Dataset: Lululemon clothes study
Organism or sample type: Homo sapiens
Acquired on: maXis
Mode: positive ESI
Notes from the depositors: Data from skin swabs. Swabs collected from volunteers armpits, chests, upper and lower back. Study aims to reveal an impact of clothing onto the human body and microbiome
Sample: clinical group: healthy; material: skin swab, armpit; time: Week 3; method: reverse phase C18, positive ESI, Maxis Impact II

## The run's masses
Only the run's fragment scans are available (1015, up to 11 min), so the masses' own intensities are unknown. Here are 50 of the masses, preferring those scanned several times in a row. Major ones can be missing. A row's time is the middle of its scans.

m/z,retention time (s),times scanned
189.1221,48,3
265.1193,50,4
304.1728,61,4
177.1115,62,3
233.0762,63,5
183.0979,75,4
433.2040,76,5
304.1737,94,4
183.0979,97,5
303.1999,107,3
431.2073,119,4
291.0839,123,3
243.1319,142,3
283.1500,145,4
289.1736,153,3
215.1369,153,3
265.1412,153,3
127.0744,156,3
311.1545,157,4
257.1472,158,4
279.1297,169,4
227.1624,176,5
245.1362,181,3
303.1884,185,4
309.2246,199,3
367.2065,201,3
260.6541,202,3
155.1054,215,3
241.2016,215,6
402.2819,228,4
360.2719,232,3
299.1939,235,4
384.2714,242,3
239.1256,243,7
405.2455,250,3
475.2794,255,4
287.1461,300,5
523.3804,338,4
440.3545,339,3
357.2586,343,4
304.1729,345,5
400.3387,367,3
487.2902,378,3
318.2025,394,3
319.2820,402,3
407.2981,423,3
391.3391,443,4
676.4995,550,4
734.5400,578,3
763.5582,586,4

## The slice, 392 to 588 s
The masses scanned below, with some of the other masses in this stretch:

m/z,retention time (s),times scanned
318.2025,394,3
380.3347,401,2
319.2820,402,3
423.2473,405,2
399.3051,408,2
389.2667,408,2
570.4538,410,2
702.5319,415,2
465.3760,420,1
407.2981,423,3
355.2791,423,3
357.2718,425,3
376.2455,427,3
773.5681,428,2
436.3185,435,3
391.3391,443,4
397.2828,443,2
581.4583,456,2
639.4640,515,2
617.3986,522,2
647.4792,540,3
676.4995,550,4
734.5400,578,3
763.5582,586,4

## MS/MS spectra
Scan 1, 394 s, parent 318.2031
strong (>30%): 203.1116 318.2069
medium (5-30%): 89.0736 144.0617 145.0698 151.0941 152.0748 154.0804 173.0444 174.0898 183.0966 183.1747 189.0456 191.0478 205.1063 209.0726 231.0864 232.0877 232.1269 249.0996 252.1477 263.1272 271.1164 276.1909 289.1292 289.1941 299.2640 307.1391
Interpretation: Ion formula probably C19H28NO3+. A better scan would help confirm this.

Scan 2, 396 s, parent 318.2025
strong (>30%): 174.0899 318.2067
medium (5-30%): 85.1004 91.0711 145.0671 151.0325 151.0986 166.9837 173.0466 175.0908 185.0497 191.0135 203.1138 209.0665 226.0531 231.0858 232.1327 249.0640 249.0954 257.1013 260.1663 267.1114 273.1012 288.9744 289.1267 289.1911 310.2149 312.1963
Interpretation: Ion formula probably C19H28NO3+. A better scan would help confirm this. Much of the strong signal is not assigned to this ion.

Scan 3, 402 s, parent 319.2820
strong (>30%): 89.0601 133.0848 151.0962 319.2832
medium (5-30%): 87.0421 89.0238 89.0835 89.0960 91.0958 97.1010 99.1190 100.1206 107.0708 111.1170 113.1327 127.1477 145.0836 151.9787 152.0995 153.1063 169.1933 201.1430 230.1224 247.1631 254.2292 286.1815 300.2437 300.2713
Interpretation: Likely formula C18H38O4 ([M+H]+, ion C18H39O4+). Confidence 0.83.
Peaks:
  319.2832 C18H39O4+ (precursor)
  169.1933 C12H25+
  151.0962 C6H15O4+
  127.1477 C9H19+
  113.1327 C8H17+
  111.1170 C8H15+
  107.0708 C4H11O3+
  97.1010 C7H13+
  89.0960 C5H13O+
  89.0238 C3H5O3+
Structure candidates for C18H38O4 [M+H]+, most likely first:
  19% Triethylene Glycol Monododecyl Ether, CCCCCCCCCCCCOCCOCCOCCO
  81% none of these

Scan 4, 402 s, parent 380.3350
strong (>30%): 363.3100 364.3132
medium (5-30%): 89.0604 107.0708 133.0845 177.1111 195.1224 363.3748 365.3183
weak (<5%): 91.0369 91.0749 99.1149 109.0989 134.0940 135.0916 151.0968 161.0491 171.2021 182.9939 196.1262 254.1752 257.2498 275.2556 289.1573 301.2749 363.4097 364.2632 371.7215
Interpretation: Likely 3,6,9,12-Tetraoxatetracosan-1-ol, CCCCCCCCCCCCOCCOCCOCCOCCO or a close isomer (C20H42O5, [M+NH4]+). Confidence 0.82. Class: Organooxygen compounds.
Peaks:
  363.3100 C20H43O5+
  195.1224 C8H19O5+
  151.0968 C6H15O4+
  107.0708 C4H11O3+

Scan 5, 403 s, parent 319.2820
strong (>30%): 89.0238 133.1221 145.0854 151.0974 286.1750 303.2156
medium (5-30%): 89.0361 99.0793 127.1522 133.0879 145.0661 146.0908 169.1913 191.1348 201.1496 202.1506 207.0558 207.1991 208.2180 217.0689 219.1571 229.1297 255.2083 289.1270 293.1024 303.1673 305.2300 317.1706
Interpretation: The ion is C18H39O4+. A better scan would help confirm this.

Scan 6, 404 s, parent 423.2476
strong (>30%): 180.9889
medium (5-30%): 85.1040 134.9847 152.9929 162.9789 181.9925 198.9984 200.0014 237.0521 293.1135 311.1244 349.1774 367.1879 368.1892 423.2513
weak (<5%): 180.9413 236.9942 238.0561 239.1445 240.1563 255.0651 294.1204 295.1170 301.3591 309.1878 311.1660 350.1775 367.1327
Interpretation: [M+H]+ of C20H39O7P, probably dibutyl 2-dibutoxyphosphorylbutanedioate, CCCCOC(=O)CC(C(=O)OCCCC)P(=O)(OCCCC)OCCCC. Confidence 0.75.
Peaks:
  423.2513 C20H40O7P+ (precursor)
  367.1879 C16H32O7P+
  349.1774 C16H30O6P+
  311.1244 C12H24O7P+
  293.1135 C12H22O6P+
  255.0651 C8H16O7P+
  237.0521 C8H14O6P+
  198.9984 C4H8O7P+
  180.9889 C4H6O6P+
  162.9789 C4H4O5P+
  134.9847 C3H4O4P+
Structure candidates for C20H39O7P [M+H]+, most likely first:
  75% dibutyl 2-dibutoxyphosphorylbutanedioate, CCCCOC(=O)CC(C(=O)OCCCC)P(=O)(OCCCC)OCCCC
  25% none of these

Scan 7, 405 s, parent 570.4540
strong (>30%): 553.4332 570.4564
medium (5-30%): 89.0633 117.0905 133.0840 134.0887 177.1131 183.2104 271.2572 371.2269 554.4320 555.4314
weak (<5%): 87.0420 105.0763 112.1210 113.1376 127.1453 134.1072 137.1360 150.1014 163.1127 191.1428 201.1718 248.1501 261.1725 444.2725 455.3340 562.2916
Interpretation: The ion is C29H64NO9+. Confidence 0.93. Class: Organooxygen compounds. A better scan would help confirm this.
Peaks:
  570.4564 C29H64NO9+ (precursor)
  554.4320 C28H60NO9+
  553.4332 C29H61O9+
  371.2269 C16H35O9+
  248.1501 C11H22NO5+
  191.1428 C13H19O+
  183.2104 C13H27+
  177.1131 C8H17O4+
  163.1127 C11H15O+
  117.0905 C6H13O2+

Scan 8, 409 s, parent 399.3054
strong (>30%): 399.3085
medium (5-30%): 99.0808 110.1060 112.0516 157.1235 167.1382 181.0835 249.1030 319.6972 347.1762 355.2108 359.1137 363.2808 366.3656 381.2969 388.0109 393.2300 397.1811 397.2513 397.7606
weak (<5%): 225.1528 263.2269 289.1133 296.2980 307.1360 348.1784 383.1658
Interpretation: Ion formula probably C21H44NaO5+. This ion alone may not settle the call.

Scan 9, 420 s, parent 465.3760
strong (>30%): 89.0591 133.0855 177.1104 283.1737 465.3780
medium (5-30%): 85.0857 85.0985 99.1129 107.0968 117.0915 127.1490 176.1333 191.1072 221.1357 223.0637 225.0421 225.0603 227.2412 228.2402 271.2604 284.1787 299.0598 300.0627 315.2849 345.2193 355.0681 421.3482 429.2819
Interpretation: Likely formula C25H52O7 ([M+H]+, ion C25H53O7+). Confidence 0.92.
Peaks:
  465.3780 C25H53O7+ (precursor)
  421.3482 C23H49O6+
  283.1737 C12H27O7+
  271.2604 C17H35O2+
  191.1072 C12H15O2+
  127.1490 C9H19+
  117.0915 C6H13O2+
Structure candidates for C25H52O7 [M+H]+, most likely first:
  33% CCCCCCCCCCCCCOCCOCCOCCOCCOCCOCCO
  13% CC(C)CCCCCCCCCCOCCOCCOCCOCCOCCOCCO
  54% none of these

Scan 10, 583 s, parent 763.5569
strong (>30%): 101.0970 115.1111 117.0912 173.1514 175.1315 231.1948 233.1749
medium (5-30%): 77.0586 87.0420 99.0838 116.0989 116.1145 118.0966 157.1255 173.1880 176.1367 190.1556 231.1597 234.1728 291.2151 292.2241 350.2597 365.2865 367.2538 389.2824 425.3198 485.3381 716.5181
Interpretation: Fragments with one fitting formula: 77.0586 C3H9O2+.

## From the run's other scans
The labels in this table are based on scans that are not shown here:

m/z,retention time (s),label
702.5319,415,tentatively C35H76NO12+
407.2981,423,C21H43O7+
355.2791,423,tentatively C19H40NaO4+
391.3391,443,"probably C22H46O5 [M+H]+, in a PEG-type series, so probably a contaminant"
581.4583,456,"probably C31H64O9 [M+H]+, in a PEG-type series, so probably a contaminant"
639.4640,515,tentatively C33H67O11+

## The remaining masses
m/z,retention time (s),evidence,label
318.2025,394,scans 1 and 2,tentatively C19H28NO3+
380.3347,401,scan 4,"likely 3,6,9,12-Tetraoxatetracosan-1-ol or an isomer, C20H42O5 [M+NH4]+, usually a lab contaminant"
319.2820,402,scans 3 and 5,probably C18H38O4 [M+H]+
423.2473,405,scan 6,"likely dibutyl 2-dibutoxyphosphorylbutanedioate, C20H39O7P [M+H]+, usually a lab contaminant"
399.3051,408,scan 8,tentatively C21H44NaO5+
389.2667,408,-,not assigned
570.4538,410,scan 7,probably C29H64NO9+
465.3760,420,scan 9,probably C25H52O7 [M+H]+
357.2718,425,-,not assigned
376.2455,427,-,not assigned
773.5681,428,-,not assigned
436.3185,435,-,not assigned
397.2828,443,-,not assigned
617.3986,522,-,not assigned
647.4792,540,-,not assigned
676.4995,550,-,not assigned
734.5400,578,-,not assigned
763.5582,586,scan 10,not assigned